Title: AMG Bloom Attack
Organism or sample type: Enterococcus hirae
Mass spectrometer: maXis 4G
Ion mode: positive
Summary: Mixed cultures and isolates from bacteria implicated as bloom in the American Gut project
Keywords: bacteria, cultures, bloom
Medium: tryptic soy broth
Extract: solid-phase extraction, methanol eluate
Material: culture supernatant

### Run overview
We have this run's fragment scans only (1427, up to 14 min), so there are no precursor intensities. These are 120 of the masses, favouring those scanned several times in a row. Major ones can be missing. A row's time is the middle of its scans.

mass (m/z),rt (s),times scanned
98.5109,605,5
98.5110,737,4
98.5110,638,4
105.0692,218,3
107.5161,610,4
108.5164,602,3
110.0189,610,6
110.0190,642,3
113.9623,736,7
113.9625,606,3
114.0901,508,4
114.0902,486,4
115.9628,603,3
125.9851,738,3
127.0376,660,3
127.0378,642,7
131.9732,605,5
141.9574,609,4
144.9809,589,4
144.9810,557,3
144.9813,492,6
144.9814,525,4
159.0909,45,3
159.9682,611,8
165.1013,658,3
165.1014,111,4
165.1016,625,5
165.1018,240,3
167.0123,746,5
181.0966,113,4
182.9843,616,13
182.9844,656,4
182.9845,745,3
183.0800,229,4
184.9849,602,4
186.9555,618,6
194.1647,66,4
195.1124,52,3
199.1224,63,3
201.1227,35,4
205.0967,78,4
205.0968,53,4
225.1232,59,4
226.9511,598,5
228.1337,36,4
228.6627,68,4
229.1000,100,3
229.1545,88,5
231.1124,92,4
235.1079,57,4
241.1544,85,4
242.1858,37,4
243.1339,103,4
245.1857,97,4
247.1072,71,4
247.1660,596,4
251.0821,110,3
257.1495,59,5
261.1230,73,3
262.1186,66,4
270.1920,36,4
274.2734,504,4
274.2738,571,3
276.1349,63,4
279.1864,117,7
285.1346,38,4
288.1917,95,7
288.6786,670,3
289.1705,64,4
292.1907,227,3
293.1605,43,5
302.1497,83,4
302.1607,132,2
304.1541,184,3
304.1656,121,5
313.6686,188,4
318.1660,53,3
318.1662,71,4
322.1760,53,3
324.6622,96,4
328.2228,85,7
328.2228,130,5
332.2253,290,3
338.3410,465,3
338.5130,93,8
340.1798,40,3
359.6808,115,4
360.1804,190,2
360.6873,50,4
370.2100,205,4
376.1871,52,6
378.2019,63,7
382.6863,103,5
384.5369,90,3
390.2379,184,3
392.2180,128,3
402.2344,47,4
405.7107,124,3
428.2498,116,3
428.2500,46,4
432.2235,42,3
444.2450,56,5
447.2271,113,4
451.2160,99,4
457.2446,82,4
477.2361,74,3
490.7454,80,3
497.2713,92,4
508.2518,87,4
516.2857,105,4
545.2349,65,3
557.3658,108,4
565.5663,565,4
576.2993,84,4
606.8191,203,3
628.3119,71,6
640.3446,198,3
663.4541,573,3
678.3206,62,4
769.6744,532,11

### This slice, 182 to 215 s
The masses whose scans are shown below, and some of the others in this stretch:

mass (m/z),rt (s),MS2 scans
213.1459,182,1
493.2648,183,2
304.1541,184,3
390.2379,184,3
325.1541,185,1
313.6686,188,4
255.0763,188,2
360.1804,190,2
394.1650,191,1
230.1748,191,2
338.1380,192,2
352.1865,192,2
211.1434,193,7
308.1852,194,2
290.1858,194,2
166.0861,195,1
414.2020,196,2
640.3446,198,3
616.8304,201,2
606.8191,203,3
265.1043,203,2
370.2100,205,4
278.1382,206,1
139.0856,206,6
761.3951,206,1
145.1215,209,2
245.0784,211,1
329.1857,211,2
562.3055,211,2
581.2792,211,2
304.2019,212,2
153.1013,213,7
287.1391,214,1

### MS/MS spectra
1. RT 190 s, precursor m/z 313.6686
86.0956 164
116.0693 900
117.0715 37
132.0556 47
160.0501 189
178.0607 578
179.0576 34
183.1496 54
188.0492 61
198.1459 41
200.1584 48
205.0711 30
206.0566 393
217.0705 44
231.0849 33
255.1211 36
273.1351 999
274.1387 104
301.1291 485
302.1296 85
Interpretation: Low-mass fragments fit 86.0956 C5H12N+. Often a marker: 86.0956 (leucine or isoleucine immonium); isomers are possible.

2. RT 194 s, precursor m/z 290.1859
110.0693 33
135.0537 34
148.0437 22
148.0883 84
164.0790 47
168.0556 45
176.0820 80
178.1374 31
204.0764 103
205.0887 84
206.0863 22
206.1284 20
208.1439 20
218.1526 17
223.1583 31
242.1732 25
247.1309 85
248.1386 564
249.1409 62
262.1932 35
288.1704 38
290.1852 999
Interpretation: Ion C16H24N3O2+, likely [M+H]+ of C16H23N3O2; structure open. Confidence 0.70.
Peak assignments: 110.0693: C5H8N3+; 135.0537: C7H7N2O+; 204.0764: C10H10N3O2+; 248.1386: C13H18N3O2+; 290.1852: precursor

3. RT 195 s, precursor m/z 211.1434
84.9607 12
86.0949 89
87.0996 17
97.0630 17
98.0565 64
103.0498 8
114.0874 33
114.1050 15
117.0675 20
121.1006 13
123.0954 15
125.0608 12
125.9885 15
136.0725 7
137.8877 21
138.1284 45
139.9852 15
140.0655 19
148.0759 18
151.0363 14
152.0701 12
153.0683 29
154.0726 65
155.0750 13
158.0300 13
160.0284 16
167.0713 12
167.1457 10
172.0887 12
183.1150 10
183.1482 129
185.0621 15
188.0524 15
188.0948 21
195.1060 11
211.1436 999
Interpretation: [M+H]+ of C11H18N2O2; a weak lead is Cyclo(proline-leucine), CC(C)CC1NC(=O)C2CCCN2C1=O or something close to it.

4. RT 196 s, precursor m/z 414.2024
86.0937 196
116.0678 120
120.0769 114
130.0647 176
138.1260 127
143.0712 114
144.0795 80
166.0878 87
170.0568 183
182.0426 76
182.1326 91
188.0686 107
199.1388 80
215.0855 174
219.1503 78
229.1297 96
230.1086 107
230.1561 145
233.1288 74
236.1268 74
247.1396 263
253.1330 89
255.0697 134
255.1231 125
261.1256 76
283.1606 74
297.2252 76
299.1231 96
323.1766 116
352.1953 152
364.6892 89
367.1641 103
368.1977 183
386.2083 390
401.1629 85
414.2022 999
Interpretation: Ion formula probably C22H28N3O5+. A better scan would help confirm this. Confidence 0.81.
Peak assignments: 120.0769: C3H10N3O2+; 130.0647: C9H8N+; 138.1260: C9H16N+; 144.0795: C10H10N+; 182.0426: C8H8NO4+; 188.0686: C11H10NO2+; 215.0855: C17H11+; 236.1268: C13H18NO3+; 253.1330: C16H17N2O+; 261.1256: C19H17O+; 367.1641: C21H23N2O4+; 414.2022: precursor

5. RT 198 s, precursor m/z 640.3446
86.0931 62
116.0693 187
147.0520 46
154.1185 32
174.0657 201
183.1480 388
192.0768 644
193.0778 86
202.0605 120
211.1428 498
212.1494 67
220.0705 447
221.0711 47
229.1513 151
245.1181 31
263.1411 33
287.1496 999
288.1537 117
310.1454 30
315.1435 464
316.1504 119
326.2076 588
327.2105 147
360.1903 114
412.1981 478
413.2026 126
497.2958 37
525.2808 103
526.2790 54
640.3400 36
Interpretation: Ion C32H46N7O7+, likely [M+H]+ of C32H45N7O7; structure open. Confidence 0.80. Class: Carboxylic acids and derivatives.
Peak assignments: 116.0693: C5H10NO2+; 174.0657: C9H8N3O+; 183.1480: C10H19N2O+; 202.0605: C10H8N3O2+; 211.1428: C11H19N2O2+; 212.1494: C9H18N5O+; 220.0705: C10H10N3O3+; 412.1981: C21H26N5O4+; 640.3400: precursor

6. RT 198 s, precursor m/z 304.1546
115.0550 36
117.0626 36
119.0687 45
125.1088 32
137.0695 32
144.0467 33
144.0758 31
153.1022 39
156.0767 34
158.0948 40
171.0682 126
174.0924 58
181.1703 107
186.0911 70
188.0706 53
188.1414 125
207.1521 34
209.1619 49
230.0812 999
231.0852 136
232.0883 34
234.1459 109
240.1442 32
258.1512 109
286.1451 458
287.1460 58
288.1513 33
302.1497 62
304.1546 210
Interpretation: Ion formula C17H22NO4+; adduct and structure open. A better scan would help confirm this. Confidence 0.96.
Possible structures for C17H21NO4 [M+H]+ (probability): Hydromorphinol, CN1CCC23c4c5ccc(O)c4OC2C(O)CCC3(O)C1C5 0.18; Cc1c(C=O)c2cc(C(C)(C)C)cc(C(=O)O)c2n1CCO 0.04; COc1ccc(N=CC2=C(O)CC(C)(C)CC2=O)cc1OC 0.03; other 0.75
Peak assignments: 119.0687: C5H11O3+; 158.0948: C11H12N+; 186.0911: C12H12NO+; 188.0706: C11H10NO2+; 188.1414: C13H18N+; 230.0812: C13H12NO3+; 234.1459: C14H20NO2+; 304.1546: precursor

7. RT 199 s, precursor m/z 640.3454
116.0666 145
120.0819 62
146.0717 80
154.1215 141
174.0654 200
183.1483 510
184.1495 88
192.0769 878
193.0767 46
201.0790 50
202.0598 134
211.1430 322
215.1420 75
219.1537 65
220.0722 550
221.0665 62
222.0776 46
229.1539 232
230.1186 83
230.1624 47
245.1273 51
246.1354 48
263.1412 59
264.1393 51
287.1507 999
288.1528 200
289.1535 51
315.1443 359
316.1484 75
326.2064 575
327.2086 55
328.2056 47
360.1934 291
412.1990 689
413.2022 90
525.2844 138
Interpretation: Ion C32H46N7O7+, likely [M+H]+ of C32H45N7O7; structure open. Confidence 0.79.
Peak assignments: 154.1215: C9H16NO+; 174.0654: C9H8N3O+; 183.1483: C10H19N2O+; 202.0598: C10H8N3O2+; 211.1430: C11H19N2O2+; 215.1420: C15H19O+; 219.1537: C7H19N6O2+; 229.1539: C11H21N2O3+; 230.1624: C14H20N3+; 245.1273: C14H17N2O2+; 263.1412: C19H19O+; 264.1393: C7H18N7O4+; 287.1507: C20H19N2+; 315.1443: C16H19N4O3+

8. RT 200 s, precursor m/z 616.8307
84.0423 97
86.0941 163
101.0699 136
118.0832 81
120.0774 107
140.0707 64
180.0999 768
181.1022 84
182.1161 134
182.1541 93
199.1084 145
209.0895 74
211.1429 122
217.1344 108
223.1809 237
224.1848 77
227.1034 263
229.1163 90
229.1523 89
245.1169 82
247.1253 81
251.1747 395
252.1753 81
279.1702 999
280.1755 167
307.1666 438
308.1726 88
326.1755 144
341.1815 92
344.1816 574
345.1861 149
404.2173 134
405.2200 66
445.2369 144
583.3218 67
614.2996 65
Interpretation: Low-mass fragments fit 140.0707 C7H10NO2+, 101.0699 C4H9N2O+.

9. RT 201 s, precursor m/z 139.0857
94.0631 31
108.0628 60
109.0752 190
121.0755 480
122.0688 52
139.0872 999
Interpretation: Formula candidates: C7H11N2O+, score 0.87. If right, neutral C7H10N2O, [M+H]+. Assuming C7H11N2O+: peaks explained: 121.0755 C7H9N2+, 109.0752 C6H9N2+, 94.0631 C6H8N+. Mass differences fit H2O to 121.0755, CH2O to 109.0752.

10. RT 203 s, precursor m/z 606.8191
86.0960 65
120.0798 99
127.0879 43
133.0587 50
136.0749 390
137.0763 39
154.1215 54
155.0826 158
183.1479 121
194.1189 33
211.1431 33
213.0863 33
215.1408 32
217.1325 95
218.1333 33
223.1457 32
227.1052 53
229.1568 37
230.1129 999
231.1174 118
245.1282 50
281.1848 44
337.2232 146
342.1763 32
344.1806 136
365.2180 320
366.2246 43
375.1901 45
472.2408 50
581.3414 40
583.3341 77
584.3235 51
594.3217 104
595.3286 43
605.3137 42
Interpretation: Low-mass fragments fit 120.0798 C8H10N+, 86.0960 C5H12N+.

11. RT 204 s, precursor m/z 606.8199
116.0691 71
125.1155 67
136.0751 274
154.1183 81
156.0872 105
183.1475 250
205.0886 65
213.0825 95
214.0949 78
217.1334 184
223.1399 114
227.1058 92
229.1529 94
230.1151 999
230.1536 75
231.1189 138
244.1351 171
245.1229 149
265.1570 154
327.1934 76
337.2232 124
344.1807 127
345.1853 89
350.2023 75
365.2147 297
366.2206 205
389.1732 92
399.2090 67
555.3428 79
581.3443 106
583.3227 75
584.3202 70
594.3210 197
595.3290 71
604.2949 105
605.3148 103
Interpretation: Low-mass fragments fit 116.0691 C5H10NO2+.

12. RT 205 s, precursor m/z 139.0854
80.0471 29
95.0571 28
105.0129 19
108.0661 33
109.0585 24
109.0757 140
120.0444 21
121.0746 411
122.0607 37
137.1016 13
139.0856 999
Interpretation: Ion C7H11N2O+, likely [M+H]+ of C7H10N2O; structure open. Confidence 0.90.
Possible structures for C7H10N2O [M+H]+ (probability): 2-(3-methylpyrazin-2-yl)ethanol, Cc1nccnc1CCO 0.23; 2-(6-methylpyrazin-2-yl)ethanol, Cc1cncc(CCO)n1 0.21; 2-(5-methylpyrazin-2-yl)ethanol, Cc1cnc(CCO)cn1 0.05; 3-(2-methyl-1H-imidazol-5-yl)prop-2-en-1-ol, Cc1ncc(C=CCO)[nH]1 0.03; other 0.48
Peak assignments: 109.0757: C6H9N2+; 121.0746: C7H9N2+; 139.0856: precursor

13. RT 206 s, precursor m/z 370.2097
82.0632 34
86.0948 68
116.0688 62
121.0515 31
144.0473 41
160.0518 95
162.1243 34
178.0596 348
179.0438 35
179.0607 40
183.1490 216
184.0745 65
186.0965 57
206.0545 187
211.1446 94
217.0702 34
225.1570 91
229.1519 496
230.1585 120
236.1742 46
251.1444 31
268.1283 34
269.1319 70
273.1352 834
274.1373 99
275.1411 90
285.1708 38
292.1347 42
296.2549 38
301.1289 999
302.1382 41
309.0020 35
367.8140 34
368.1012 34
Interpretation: Low-mass fragments fit 116.0688 C5H10NO2+, 86.0948 C5H12N+.

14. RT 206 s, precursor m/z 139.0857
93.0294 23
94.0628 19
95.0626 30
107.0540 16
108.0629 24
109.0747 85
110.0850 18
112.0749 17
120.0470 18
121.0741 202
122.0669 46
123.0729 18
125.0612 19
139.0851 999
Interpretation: Ion C7H11N2O+, likely [M+H]+ of C7H10N2O; structure open. A better scan would help confirm this. Confidence 0.85.
Peak assignments: 109.0747: C6H9N2+; 112.0749: C6H10NO+; 121.0741: C7H9N2+; 139.0851: precursor

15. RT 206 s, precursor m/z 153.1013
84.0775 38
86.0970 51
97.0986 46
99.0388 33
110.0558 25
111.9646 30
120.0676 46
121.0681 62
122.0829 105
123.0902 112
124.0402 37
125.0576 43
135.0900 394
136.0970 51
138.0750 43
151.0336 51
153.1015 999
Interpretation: Ion C8H13N2O+, likely [M+H]+ of C8H12N2O; structure open. Confidence 0.74.
Possible structures for C8H12N2O [M+H]+ (probability): CCc1nc(CO)cnc1C (in silico) 0.04; CCc1cnc(CCO)cn1 (in silico) 0.04; Cc1cnc(CCO)c(C)n1 (in silico) 0.03; other 0.89
Peak assignments: 86.0970: C5H12N+; 123.0902: C7H11N2+; 135.0900: C8H11N2+; 153.1015: precursor

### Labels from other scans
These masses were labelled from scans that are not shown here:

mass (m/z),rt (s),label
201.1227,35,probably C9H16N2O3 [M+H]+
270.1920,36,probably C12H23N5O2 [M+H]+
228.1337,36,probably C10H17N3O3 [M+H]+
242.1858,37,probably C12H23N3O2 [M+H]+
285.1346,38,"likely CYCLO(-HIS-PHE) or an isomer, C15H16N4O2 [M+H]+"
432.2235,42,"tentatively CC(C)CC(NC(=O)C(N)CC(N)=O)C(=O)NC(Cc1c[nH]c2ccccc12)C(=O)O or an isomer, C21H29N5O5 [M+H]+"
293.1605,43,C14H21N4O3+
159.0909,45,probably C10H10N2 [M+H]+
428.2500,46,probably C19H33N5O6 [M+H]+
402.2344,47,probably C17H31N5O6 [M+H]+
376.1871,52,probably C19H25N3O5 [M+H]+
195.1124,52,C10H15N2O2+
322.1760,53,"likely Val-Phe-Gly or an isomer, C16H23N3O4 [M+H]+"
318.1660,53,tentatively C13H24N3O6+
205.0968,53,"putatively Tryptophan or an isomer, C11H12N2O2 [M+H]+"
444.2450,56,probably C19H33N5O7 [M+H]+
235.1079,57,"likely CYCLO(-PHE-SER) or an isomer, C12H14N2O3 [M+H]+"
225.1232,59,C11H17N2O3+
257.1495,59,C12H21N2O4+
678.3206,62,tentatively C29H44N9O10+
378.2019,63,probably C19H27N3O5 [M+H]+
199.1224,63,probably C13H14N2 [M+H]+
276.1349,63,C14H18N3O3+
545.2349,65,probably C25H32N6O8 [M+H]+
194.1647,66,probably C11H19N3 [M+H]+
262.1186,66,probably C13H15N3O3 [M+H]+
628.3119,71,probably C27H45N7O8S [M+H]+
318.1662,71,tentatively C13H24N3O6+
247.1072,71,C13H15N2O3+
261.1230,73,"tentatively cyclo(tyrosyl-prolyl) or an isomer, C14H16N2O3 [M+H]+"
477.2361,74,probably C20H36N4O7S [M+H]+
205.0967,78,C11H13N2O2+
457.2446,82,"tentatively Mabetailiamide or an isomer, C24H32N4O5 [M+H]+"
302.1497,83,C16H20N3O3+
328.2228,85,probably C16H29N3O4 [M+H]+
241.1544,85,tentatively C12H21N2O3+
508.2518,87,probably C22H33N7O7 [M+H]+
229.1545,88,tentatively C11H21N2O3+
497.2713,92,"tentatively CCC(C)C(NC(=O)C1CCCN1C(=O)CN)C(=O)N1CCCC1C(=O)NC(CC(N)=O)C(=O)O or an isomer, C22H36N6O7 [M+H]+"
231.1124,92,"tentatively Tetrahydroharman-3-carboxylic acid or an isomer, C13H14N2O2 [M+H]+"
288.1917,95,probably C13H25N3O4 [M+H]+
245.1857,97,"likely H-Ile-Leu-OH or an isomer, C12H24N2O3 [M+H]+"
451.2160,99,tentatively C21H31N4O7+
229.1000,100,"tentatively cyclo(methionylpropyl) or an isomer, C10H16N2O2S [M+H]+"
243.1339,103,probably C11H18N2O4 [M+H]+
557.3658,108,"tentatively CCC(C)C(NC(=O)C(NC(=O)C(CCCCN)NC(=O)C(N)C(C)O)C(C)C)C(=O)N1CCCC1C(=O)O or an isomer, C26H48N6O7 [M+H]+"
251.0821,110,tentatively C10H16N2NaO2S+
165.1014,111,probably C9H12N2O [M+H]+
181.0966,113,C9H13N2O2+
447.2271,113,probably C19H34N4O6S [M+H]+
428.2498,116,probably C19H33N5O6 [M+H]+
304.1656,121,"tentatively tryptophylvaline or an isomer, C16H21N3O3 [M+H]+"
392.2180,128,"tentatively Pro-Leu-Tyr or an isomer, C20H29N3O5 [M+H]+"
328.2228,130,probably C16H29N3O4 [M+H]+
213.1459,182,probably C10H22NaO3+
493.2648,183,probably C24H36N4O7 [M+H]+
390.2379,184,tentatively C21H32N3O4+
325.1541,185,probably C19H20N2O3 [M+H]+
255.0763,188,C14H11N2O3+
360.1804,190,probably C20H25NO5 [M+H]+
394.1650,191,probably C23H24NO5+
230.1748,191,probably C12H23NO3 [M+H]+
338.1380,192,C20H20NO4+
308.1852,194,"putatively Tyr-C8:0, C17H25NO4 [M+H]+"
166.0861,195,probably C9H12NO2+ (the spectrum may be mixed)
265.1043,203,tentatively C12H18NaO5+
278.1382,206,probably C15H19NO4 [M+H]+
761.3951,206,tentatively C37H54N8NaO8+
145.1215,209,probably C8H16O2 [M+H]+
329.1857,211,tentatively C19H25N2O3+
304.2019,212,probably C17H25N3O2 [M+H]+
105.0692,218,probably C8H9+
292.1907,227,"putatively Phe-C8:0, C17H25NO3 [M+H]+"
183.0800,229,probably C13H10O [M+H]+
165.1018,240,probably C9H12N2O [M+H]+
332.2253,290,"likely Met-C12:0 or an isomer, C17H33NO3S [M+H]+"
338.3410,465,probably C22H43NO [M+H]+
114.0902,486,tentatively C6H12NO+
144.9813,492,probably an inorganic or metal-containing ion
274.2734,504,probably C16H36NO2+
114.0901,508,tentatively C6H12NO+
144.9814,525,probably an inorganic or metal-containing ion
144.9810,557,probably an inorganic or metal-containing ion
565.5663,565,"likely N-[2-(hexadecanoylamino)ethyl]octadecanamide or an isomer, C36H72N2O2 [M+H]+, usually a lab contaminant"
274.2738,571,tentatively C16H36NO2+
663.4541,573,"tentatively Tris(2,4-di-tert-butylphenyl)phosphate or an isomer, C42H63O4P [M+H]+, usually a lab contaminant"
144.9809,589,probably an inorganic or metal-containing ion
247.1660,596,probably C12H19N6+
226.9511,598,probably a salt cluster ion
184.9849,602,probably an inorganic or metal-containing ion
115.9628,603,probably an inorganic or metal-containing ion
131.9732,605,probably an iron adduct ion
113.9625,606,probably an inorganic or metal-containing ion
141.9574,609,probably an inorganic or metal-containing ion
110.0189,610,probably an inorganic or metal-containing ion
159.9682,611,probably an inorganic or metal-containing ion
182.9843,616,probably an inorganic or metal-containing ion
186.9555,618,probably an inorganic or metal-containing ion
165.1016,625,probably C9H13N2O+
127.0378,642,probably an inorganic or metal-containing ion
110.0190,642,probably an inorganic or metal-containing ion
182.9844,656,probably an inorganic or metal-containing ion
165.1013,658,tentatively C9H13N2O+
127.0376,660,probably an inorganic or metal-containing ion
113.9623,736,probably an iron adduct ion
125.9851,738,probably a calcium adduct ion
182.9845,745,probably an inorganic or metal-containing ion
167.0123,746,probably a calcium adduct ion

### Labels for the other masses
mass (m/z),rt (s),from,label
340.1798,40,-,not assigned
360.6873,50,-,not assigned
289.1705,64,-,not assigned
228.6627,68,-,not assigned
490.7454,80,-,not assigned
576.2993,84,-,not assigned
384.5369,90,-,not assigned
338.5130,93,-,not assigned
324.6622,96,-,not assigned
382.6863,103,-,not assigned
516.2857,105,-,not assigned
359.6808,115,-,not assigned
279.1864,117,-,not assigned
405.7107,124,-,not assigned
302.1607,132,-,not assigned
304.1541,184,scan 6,probably C17H22NO4+
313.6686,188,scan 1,not assigned
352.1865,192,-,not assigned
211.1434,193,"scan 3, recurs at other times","tentatively Cyclo(proline-leucine) or an isomer, C11H18N2O2 [M+H]+ (perhaps background, or a peak's tail)"
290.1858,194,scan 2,probably C16H23N3O2 [M+H]+
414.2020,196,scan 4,tentatively C22H28N3O5+
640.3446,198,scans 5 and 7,probably C32H45N7O7 [M+H]+
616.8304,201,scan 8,not assigned
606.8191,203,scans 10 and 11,not assigned
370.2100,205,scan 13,not assigned
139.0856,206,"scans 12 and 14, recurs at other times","probably C7H10N2O [M+H]+ (perhaps background, or a peak's tail)"
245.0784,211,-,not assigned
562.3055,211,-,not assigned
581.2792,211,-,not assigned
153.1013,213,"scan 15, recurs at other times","probably C8H12N2O [M+H]+ (perhaps background, or a peak's tail)"
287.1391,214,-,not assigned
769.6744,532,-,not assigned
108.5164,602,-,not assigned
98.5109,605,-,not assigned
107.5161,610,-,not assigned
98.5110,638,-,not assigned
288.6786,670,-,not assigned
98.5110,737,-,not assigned